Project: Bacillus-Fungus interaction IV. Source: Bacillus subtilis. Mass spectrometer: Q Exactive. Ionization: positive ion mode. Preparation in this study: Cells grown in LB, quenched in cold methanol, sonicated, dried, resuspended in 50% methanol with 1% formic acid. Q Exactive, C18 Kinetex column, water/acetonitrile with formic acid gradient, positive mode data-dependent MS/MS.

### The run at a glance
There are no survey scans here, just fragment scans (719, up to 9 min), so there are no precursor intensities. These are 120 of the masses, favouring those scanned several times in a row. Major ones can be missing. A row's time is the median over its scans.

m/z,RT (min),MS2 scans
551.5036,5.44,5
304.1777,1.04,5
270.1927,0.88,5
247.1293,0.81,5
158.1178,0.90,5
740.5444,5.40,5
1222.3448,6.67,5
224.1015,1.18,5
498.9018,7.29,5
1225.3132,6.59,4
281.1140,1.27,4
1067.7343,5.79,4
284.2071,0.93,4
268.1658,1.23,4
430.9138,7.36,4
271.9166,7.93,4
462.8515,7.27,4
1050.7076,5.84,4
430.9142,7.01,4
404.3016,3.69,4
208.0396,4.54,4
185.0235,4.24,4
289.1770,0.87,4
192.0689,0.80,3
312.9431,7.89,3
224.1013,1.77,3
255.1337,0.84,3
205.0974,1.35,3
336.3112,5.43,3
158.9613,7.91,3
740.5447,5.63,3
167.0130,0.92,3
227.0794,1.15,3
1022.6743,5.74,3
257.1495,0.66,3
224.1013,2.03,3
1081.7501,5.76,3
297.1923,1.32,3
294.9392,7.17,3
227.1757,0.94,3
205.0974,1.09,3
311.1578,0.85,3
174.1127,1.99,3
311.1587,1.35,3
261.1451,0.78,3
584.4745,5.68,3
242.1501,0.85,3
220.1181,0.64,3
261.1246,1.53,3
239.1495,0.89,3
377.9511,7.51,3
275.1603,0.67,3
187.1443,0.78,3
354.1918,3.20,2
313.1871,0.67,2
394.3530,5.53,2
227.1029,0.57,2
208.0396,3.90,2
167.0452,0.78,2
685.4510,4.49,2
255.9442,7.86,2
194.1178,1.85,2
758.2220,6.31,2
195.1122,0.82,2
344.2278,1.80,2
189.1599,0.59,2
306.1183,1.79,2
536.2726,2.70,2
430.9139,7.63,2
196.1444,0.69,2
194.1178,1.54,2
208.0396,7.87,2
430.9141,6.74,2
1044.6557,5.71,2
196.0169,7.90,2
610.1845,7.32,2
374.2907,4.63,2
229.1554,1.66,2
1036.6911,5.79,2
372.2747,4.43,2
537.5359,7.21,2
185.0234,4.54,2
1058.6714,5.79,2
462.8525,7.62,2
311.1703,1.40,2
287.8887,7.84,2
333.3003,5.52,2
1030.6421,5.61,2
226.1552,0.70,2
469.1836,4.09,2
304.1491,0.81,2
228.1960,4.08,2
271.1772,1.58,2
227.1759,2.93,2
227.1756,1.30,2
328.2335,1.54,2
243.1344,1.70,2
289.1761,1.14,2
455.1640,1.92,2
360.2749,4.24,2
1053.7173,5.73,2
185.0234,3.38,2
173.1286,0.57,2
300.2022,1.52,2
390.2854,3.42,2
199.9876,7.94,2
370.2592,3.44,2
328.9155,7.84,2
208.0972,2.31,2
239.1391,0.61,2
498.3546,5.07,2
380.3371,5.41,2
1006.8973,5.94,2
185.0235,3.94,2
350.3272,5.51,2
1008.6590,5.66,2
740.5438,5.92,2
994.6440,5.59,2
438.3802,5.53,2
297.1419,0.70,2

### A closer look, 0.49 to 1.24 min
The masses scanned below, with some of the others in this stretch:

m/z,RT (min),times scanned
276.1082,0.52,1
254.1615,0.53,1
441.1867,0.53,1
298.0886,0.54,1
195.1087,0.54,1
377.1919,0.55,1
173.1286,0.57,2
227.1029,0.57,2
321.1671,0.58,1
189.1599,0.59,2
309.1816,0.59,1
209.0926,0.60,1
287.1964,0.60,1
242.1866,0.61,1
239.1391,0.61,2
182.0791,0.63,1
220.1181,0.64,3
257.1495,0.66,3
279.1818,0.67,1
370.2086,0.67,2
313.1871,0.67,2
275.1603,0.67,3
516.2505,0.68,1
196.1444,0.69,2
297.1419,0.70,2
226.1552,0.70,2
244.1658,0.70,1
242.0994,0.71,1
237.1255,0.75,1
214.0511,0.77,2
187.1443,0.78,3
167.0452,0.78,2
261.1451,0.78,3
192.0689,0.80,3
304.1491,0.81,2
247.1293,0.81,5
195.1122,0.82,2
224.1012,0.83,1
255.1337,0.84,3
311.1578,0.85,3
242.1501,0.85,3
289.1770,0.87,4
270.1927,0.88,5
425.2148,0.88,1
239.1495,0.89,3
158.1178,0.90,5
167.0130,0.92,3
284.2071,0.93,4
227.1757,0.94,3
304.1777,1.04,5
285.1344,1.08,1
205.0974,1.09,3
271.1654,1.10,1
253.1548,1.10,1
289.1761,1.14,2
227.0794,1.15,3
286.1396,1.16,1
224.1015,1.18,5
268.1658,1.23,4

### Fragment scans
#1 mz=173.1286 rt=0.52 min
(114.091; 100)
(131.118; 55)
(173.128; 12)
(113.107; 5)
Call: Likely N-(4-acetamidobutyl)acetamide, CC(=O)NCCCCNC(C)=O (C8H16N2O2, [M+H]+). Confidence 0.77. Likely class: Carboxylic acids and derivatives.
Structure candidates for C8H16N2O2 [M+H]+, most likely first:
- N-(4-acetamidobutyl)acetamide, CC(=O)NCCCCNC(C)=O 0.77
- none of these 0.23
Assigned peaks:
- m/z 113.107 C6H13N2+
- m/z 114.091 C6H12NO+
- m/z 131.118 C6H15N2O+
- m/z 173.128 C8H17N2O2+ (precursor)

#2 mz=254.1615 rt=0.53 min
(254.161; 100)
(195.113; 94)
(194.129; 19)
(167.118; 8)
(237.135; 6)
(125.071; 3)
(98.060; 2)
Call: [M+H]+ of C11H19N5O2; a weak lead is Verpacamide A, NC(N)=NCCCC1NC(=O)C2CCCN2C1=O or something close to it. Confidence 0.60.
Assigned peaks:
- m/z 167.118 C9H15N2O+
- m/z 194.129 C10H16N3O+
- m/z 195.113 C10H15N2O2+
- m/z 237.135 C11H17N4O2+
- m/z 254.161 C11H20N5O2+ (precursor)

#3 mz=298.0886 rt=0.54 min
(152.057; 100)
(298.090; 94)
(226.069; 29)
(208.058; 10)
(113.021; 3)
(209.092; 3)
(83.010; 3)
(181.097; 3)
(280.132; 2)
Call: The ion is C11H17NNaO7+. This scan alone may not settle the call.

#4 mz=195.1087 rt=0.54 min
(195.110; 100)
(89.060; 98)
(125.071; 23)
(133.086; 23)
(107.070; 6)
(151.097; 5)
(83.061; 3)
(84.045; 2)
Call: Tentative formulas, best first: C5H15N4O4+ 0.30. Low-mass fragments fit 133.086 C6H13O3+, 89.060 C4H9O2+.

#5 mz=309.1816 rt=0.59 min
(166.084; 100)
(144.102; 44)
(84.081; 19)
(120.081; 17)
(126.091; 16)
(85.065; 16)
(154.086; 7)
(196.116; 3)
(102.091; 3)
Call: Ion formula probably C16H25N2O4+. Confidence 0.60.
Assigned peaks:
- m/z 84.081 C5H10N+
- m/z 85.065 C5H9O+
- m/z 120.081 C8H10N+
- m/z 126.091 C7H12NO+
- m/z 144.102 C7H14NO2+
- m/z 154.086 C8H12NO2+

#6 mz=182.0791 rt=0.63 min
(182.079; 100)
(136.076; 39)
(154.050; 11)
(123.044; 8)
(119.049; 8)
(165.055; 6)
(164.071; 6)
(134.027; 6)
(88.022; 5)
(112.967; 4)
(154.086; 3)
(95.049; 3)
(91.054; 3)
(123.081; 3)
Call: Ion formula probably C7H13NNaO3+. This scan alone may not settle the call.

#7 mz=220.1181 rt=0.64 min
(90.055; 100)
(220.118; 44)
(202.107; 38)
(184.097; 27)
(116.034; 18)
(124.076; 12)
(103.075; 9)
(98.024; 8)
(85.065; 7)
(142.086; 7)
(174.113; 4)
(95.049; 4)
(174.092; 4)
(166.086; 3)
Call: [M+H]+, C9H17NO5, CC(C)(CO)C(O)C(=O)NCCC(=O)O, pantothenic acid [level 2] A positional isomer or stereoisomer could give the same spectrum. Belongs to Organic oxygen compounds / Organooxygen compounds.
Assigned peaks:
- m/z 85.065 C5H9O+
- m/z 90.055 C3H8NO2+
- m/z 95.049 C6H7O+
- m/z 98.024 C4H4NO2+
- m/z 103.075 C5H11O2+
- m/z 116.034 C4H6NO3+
- m/z 124.076 C7H10NO+
- m/z 142.086 C7H12NO2+
- m/z 166.086 C9H12NO2+
- m/z 174.113 C8H16NO3+
- m/z 184.097 C9H14NO3+
- m/z 202.107 C9H16NO4+
- m/z 220.118 C9H18NO5+ (precursor)

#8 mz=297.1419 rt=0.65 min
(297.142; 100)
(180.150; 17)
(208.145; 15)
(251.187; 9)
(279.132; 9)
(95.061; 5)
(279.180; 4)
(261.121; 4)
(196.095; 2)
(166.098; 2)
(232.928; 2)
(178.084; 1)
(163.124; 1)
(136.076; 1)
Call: Precursor loses H2O to 279.132, 2 H2O to 261.121. Low-mass fragments fit 166.098 C8H12N3O+, 95.061 C5H7N2+.

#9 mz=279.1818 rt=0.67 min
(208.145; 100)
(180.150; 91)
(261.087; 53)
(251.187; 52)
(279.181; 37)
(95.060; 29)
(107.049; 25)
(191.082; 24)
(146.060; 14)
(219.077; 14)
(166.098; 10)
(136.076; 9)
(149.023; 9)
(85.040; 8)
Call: Ion formula probably C14H23N4O2+. Another ion of the same compound would help confirm this. Confidence 0.78.
Assigned peaks:
- m/z 85.040 C3H5N2O+
- m/z 95.060 C5H7N2+
- m/z 107.049 C7H7O+
- m/z 136.076 C8H10NO+
- m/z 146.060 C9H8NO+
- m/z 166.098 C8H12N3O+
- m/z 180.150 C10H18N3+
- m/z 191.082 C10H11N2O2+
- m/z 208.145 C11H18N3O+
- m/z 251.187 C13H23N4O+
- m/z 279.181 C14H23N4O2+ (precursor)

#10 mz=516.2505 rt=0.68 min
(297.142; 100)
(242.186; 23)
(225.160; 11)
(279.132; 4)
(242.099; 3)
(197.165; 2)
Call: Ion formula probably C21H35N6O9+. What was isolated is the M+1 isotope of that ion. Confidence 0.67.

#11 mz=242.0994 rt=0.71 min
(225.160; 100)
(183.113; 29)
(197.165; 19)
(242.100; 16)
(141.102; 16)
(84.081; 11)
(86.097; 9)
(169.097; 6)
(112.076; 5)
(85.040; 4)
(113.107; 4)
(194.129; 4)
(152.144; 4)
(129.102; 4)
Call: Elutes with scan 7, and the two masses fit one molecule, C9H17NO5, as [M+H]+ there and [M+Na]+ here. The ion is then C9H17NNaO5+.

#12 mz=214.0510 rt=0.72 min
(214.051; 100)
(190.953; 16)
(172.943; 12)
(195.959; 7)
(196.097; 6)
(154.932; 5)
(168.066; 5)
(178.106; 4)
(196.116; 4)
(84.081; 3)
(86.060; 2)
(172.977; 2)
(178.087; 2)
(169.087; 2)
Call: The ion is C7H13NNaO3S+. Another ion of the same compound would help confirm this.

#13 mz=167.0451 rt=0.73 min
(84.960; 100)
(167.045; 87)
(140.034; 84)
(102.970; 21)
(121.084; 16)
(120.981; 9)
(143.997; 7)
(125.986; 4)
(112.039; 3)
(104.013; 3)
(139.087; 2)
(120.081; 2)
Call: Likely formula C7H6N2O3 ([M+H]+, ion C7H7N2O3+).

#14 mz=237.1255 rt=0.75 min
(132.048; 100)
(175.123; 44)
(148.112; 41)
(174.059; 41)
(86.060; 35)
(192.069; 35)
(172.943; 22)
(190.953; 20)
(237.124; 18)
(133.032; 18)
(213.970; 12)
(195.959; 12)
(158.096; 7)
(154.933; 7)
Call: Low-mass fragments fit 158.096 C11H12N+, 86.060 C4H8NO+.

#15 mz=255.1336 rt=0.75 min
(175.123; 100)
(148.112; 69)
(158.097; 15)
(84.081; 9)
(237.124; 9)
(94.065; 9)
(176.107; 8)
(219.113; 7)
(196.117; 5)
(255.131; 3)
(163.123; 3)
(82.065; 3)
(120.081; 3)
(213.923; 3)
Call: Likely pyrraline, NC(CCCCn1c(C=O)ccc1CO)C(=O)O (C12H18N2O4, [M+H]+). Confidence 0.70. Likely class: Carboxylic acids and derivatives.
Structure candidates for C12H18N2O4 [M+H]+, most likely first:
- pyrraline, NC(CCCCn1c(C=O)ccc1CO)C(=O)O 0.70
- NC(CCCCc1cc(CO)[nH]c1C=O)C(=O)O 0.04
- none of these 0.26
Assigned peaks:
- m/z 84.081 C5H10N+
- m/z 94.065 C6H8N+
- m/z 148.112 C10H14N+
- m/z 158.097 C11H12N+
- m/z 175.123 C11H15N2+
- m/z 176.107 C11H14NO+
- m/z 219.113 C12H15N2O2+
- m/z 237.124 C12H17N2O3+
- m/z 255.131 C12H19N2O4+ (precursor)

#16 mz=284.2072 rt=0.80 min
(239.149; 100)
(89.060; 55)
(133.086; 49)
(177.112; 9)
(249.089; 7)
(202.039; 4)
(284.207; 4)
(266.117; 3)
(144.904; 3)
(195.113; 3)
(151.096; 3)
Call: Tentatively 3,6,9,12,15-Pentaoxaheptadecan-1-ol, CCOCCOCCOCCOCCOCCO (C12H26O6, [M+NH4]+). Confidence 0.54. Likely class: Organooxygen compounds.
Structure candidates for C12H26O6 [M+NH4]+, most likely first:
- 3,6,9,12,15-Pentaoxaheptadecan-1-ol, CCOCCOCCOCCOCCOCCO 0.54
- none of these 0.46
Assigned peaks:
- m/z 89.060 C4H9O2+
- m/z 133.086 C6H13O3+
- m/z 239.149 C10H23O6+
- m/z 284.207 C12H30NO6+ (precursor)

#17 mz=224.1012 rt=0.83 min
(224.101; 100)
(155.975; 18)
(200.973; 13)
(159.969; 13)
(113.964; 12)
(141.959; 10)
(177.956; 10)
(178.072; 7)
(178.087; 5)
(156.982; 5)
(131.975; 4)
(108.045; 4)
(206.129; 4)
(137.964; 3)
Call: Low-mass fragments fit 108.045 C6H6NO+.

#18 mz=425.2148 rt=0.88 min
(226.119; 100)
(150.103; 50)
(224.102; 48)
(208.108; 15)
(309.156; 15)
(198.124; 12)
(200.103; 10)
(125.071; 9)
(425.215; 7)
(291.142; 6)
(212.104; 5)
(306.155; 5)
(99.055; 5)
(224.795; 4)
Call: Ion formula probably C18H29N6O6+. Confidence 0.58.
Assigned peaks:
- m/z 99.055 C4H7N2O+
- m/z 125.071 C6H9N2O+
- m/z 150.103 C8H12N3+
- m/z 198.124 C9H16N3O2+
- m/z 200.103 C8H14N3O3+
- m/z 208.108 C10H14N3O2+
- m/z 224.102 C8H12N6O2+•
- m/z 226.119 C10H16N3O3+
- m/z 291.142 C9H19N6O5+
- m/z 309.156 C14H21N4O4+
- m/z 425.215 C18H29N6O6+ (precursor)

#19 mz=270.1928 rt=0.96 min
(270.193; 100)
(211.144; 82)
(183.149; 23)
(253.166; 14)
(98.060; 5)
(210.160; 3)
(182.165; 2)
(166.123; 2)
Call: [M+H]+ of C12H23N5O2; a weak lead is cyclo(L-Leu-Arg), CC(C)CC1NC(=O)C(CCCNC(=N)N)NC1=O or something close to it. Confidence 0.51. Likely class: Carboxylic acids and derivatives.
Structure candidates for C12H23N5O2 [M+H]+, most likely first:
- cyclo(L-Leu-Arg), CC(C)CC1NC(=O)C(CCCNC(=N)N)NC1=O 0.36
- CCC(C)C1NC(=O)C(CCCNC(=N)N)NC1=O (in silico) 0.08
- none of these 0.56
Assigned peaks:
- m/z 98.060 C5H8NO+
- m/z 183.149 C10H19N2O+
- m/z 211.144 C11H19N2O2+
- m/z 253.166 C12H21N4O2+
- m/z 270.193 C12H24N5O2+ (precursor)

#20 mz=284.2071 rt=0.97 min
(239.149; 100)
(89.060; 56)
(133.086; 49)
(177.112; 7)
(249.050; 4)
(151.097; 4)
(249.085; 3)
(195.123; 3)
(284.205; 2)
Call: Tentatively 3,6,9,12,15-Pentaoxaheptadecan-1-ol, CCOCCOCCOCCOCCOCCO (C12H26O6, [M+NH4]+). Confidence 0.54. Likely class: Organooxygen compounds.
Structure candidates for C12H26O6 [M+NH4]+, most likely first:
- 3,6,9,12,15-Pentaoxaheptadecan-1-ol, CCOCCOCCOCCOCCOCCO 0.54
- none of these 0.46
Assigned peaks:
- m/z 89.060 C4H9O2+
- m/z 133.086 C6H13O3+
- m/z 151.097 C6H15O4+
- m/z 239.149 C10H23O6+
- m/z 284.205 C12H30NO6+ (precursor)

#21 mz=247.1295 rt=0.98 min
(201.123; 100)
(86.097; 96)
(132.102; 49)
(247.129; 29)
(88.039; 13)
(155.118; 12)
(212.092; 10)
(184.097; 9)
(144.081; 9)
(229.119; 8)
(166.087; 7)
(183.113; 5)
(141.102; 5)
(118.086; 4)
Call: Likely formula C10H18N2O5 ([M+H]+, ion C10H19N2O5+). Confidence 0.96.
Structure candidates for C10H18N2O5 [M+H]+, most likely first:
- beta-Aspartylleucine, CC(C)CC(NC(=O)CC(N)C(=O)O)C(=O)O 0.43
- Asp-Ile, CCC(C)C(NC(=O)C(N)CC(=O)O)C(=O)O 0.03
- none of these 0.54
Assigned peaks:
- m/z 86.097 C5H12N+
- m/z 88.039 C3H6NO2+
- m/z 132.102 C6H14NO2+
- m/z 141.102 C7H13N2O+
- m/z 155.118 C8H15N2O+
- m/z 166.087 C9H12NO2+
- m/z 183.113 C9H15N2O2+
- m/z 184.097 C9H14NO3+
- m/z 201.123 C9H17N2O3+
- m/z 212.092 C10H14NO4+
- m/z 229.119 C10H17N2O4+
- m/z 247.129 C10H19N2O5+ (precursor)

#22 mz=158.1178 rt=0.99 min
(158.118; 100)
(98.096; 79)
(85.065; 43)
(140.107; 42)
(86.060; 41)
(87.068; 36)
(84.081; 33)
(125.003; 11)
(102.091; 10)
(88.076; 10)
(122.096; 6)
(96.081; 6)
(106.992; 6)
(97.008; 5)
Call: Likely formula C8H15NO2 ([M+H]+, ion C8H16NO2+). Confidence 0.79.
Assigned peaks:
- m/z 84.081 C5H10N+
- m/z 85.065 C5H9O+
- m/z 86.060 C4H8NO+
- m/z 88.076 C4H10NO+
- m/z 96.081 C6H10N+
- m/z 98.096 C6H12N+
- m/z 102.091 C5H12NO+
- m/z 122.096 C8H12N+
- m/z 140.107 C8H14NO+
- m/z 158.118 C8H16NO2+ (precursor)

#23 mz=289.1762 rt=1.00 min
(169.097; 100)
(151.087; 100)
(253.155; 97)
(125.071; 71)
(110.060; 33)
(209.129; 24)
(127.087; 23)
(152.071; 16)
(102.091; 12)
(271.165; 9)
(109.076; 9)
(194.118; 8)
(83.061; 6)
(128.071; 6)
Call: Likely formula C13H24N2O5 ([M+H]+, ion C13H25N2O5+). Confidence 0.99.
Assigned peaks:
- m/z 83.061 C4H7N2+
- m/z 102.091 C5H12NO+
- m/z 109.076 C6H9N2+
- m/z 110.060 C6H8NO+
- m/z 125.071 C6H9N2O+
- m/z 127.087 C6H11N2O+
- m/z 128.071 C6H10NO2+
- m/z 151.087 C8H11N2O+
- m/z 152.071 C8H10NO2+
- m/z 169.097 C8H13N2O2+
- m/z 194.118 C11H16NO2+
- m/z 209.129 C11H17N2O2+
- m/z 253.155 C13H21N2O3+
- m/z 271.165 C13H23N2O4+

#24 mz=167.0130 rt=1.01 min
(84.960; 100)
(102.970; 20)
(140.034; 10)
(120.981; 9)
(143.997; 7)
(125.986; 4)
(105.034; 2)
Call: Reads as inorganic or metal-containing ion. Confidence 0.80.

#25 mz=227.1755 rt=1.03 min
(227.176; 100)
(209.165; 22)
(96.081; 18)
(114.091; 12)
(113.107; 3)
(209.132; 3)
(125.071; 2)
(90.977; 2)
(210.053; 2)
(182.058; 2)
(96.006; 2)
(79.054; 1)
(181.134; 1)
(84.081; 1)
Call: The ion is C12H23N2O2+. Confidence 1.00.
Assigned peaks:
- m/z 79.054 C6H7+
- m/z 84.081 C5H10N+
- m/z 96.081 C6H10N+
- m/z 113.107 C6H13N2+
- m/z 114.091 C6H12NO+
- m/z 125.071 C6H9N2O+
- m/z 181.134 C10H17N2O+
- m/z 209.165 C12H21N2O+
- m/z 227.176 C12H23N2O2+ (precursor)

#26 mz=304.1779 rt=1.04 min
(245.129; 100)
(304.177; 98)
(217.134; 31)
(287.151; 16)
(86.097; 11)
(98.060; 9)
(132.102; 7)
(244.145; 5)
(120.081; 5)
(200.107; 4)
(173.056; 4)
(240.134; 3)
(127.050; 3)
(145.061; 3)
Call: Likely N=C(N)NCCCC1NC(=O)C(Cc2ccccc2)NC1=O or a close isomer (C15H21N5O2, [M+H]+). Confidence 0.72. Likely class: Carboxylic acids and derivatives.
Assigned peaks:
- m/z 86.097 C5H12N+
- m/z 98.060 C5H8NO+
- m/z 120.081 C8H10N+
- m/z 132.102 C6H14NO2+
- m/z 200.107 C13H14NO+
- m/z 217.134 C13H17N2O+
- m/z 244.145 C14H18N3O+
- m/z 245.129 C14H17N2O2+
- m/z 287.151 C15H19N4O2+
- m/z 304.177 C15H22N5O2+ (precursor)

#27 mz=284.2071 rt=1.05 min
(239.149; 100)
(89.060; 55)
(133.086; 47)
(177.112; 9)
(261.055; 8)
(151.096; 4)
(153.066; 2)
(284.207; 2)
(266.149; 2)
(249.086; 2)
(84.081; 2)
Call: Tentatively 3,6,9,12,15-Pentaoxaheptadecan-1-ol, CCOCCOCCOCCOCCOCCO (C12H26O6, [M+NH4]+). Confidence 0.54.
Structure candidates for C12H26O6 [M+NH4]+, most likely first:
- 3,6,9,12,15-Pentaoxaheptadecan-1-ol, CCOCCOCCOCCOCCOCCO 0.54
- none of these 0.46
Assigned peaks:
- m/z 89.060 C4H9O2+
- m/z 133.086 C6H13O3+
- m/z 151.096 C6H15O4+
- m/z 239.149 C10H23O6+
- m/z 284.207 C12H30NO6+ (precursor)

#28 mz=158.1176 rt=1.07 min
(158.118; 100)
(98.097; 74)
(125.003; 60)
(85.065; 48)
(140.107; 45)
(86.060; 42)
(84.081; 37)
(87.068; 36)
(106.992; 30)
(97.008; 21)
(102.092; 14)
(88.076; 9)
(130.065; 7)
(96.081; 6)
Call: Likely formula C8H15NO2 ([M+H]+, ion C8H16NO2+). Confidence 0.79.
Assigned peaks:
- m/z 84.081 C5H10N+
- m/z 85.065 C5H9O+
- m/z 86.060 C4H8NO+
- m/z 88.076 C4H10NO+
- m/z 96.081 C6H10N+
- m/z 98.097 C6H12N+
- m/z 102.092 C5H12NO+
- m/z 140.107 C8H14NO+
- m/z 158.118 C8H16NO2+ (precursor)

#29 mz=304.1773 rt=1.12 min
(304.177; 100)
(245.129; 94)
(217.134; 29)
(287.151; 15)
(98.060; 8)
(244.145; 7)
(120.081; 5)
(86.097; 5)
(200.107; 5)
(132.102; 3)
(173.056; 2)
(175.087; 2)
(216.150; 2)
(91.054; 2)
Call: Likely N=C(N)NCCCC1NC(=O)C(Cc2ccccc2)NC1=O or a close isomer (C15H21N5O2, [M+H]+). Confidence 0.75.
Assigned peaks:
- m/z 86.097 C5H12N+
- m/z 98.060 C5H8NO+
- m/z 120.081 C8H10N+
- m/z 200.107 C13H14NO+
- m/z 217.134 C13H17N2O+
- m/z 244.145 C14H18N3O+
- m/z 245.129 C14H17N2O2+
- m/z 287.151 C15H19N4O2+
- m/z 304.177 C15H22N5O2+ (precursor)

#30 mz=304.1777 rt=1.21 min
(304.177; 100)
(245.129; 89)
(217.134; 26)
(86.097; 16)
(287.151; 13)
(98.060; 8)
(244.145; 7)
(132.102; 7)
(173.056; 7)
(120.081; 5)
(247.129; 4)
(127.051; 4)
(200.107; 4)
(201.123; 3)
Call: Likely N=C(N)NCCCC1NC(=O)C(Cc2ccccc2)NC1=O or a close isomer (C15H21N5O2, [M+H]+). Confidence 0.71. Likely class: Carboxylic acids and derivatives.
Assigned peaks:
- m/z 86.097 C5H12N+
- m/z 98.060 C5H8NO+
- m/z 120.081 C8H10N+
- m/z 127.051 C5H7N2O2+
- m/z 132.102 C6H14NO2+
- m/z 200.107 C13H14NO+
- m/z 217.134 C13H17N2O+
- m/z 244.145 C14H18N3O+
- m/z 245.129 C14H17N2O2+
- m/z 287.151 C15H19N4O2+
- m/z 304.177 C15H22N5O2+ (precursor)

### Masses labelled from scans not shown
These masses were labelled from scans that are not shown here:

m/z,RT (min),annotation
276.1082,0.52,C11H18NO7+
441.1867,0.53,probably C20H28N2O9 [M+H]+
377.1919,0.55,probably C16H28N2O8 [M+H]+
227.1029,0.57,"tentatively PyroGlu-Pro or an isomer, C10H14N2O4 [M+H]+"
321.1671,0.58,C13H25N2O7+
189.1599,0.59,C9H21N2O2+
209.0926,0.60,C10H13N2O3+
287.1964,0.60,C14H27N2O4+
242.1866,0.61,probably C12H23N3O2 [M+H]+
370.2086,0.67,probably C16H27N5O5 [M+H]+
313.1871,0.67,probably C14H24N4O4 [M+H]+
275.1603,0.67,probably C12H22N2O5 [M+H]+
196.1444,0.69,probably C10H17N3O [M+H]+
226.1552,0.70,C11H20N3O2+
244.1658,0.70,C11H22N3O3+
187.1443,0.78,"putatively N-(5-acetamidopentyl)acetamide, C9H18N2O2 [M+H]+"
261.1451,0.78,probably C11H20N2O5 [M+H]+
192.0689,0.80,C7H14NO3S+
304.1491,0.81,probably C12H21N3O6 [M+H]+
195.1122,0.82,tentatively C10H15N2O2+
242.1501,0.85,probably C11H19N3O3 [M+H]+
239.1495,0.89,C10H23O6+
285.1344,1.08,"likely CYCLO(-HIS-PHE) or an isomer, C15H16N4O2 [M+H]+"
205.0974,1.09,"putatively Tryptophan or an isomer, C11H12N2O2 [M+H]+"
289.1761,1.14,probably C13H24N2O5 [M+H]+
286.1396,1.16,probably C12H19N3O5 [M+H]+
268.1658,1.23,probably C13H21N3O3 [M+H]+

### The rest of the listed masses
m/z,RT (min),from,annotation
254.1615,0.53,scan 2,"tentatively Verpacamide A or an isomer, C11H19N5O2 [M+H]+"
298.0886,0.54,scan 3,probably C11H17NNaO7+
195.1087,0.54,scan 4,unassigned
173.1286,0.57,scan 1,"likely N-(4-acetamidobutyl)acetamide, C8H16N2O2 [M+H]+"
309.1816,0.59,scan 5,tentatively C16H25N2O4+
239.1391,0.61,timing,probably [M+H-2H2O]+ of the molecule that gives 275.1603 (C12H22N2O5)
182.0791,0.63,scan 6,tentatively C7H13NNaO3+
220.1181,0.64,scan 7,"putatively pantothenic acid, C9H17NO5 [M+H]+"
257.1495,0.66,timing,probably [M+H-H2O]+ of the molecule that gives 275.1603 (C12H22N2O5)
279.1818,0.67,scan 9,tentatively C14H23N4O2+
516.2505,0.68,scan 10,perhaps an isotope peak of C21H35N6O9+
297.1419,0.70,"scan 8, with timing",probably [M+Na]+ of the molecule that gives 275.1603 (C12H22N2O5)
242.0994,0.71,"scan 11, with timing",probably [M+Na]+ of the molecule that gives 220.1181 (putatively pantothenic acid)
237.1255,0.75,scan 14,unassigned
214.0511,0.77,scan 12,probably C7H13NNaO3S+
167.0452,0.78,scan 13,probably C7H6N2O3 [M+H]+
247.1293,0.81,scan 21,probably C10H18N2O5 [M+H]+
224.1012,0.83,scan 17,unassigned
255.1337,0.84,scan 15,"likely pyrraline, C12H18N2O4 [M+H]+"
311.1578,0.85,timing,probably [M+Na]+ of the molecule that gives 289.1770 (C13H24N2O5)
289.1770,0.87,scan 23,probably C13H24N2O5 [M+H]+
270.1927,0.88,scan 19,"tentatively cyclo(L-Leu-Arg) or an isomer, C12H23N5O2 [M+H]+"
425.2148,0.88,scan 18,tentatively C18H29N6O6+
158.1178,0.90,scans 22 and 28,probably C8H15NO2 [M+H]+
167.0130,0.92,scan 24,probably an inorganic or metal-containing ion
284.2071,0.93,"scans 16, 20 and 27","tentatively 3,6,9,12,15-Pentaoxaheptadecan-1-ol, C12H26O6 [M+NH4]+, usually a lab contaminant"
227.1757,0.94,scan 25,C12H23N2O2+
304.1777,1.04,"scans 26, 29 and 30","likely N=C(N)NCCCC1NC(=O)C(Cc2ccccc2)NC1=O or an isomer, C15H21N5O2 [M+H]+"
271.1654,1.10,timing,probably [M+H-H2O]+ of the molecule that gives 289.1761 (C13H24N2O5)
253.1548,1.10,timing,probably [M+H-2H2O]+ of the molecule that gives 289.1761 (C13H24N2O5)
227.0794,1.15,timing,probably [M+Na]+ of the molecule that gives 205.0974 (putatively Tryptophan or an isomer)
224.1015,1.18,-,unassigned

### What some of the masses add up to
- At 0.64 min, 2 masses probably come from one molecule, putatively pantothenic acid (C9H17NO5): 220.1181 [M+H]+ and 242.0994 [M+Na]+.
- At 0.67 min, 4 masses probably come from one molecule, C12H22N2O5: 275.1603 [M+H]+, 297.1419 [M+Na]+, 257.1495 [M+H-H2O]+ and 239.1391 [M+H-2H2O]+.
- At 0.87 min, 2 masses probably come from one molecule, C13H24N2O5: 289.1770 [M+H]+ and 311.1578 [M+Na]+.
- At 1.09 min, 2 masses probably come from one molecule, putatively Tryptophan or an isomer (C11H12N2O2): 205.0974 [M+H]+ and 227.0794 [M+Na]+.
- At 1.14 min, 3 masses probably come from one molecule, C13H24N2O5: 289.1761 [M+H]+, 271.1654 [M+H-H2O]+ and 253.1548 [M+H-2H2O]+.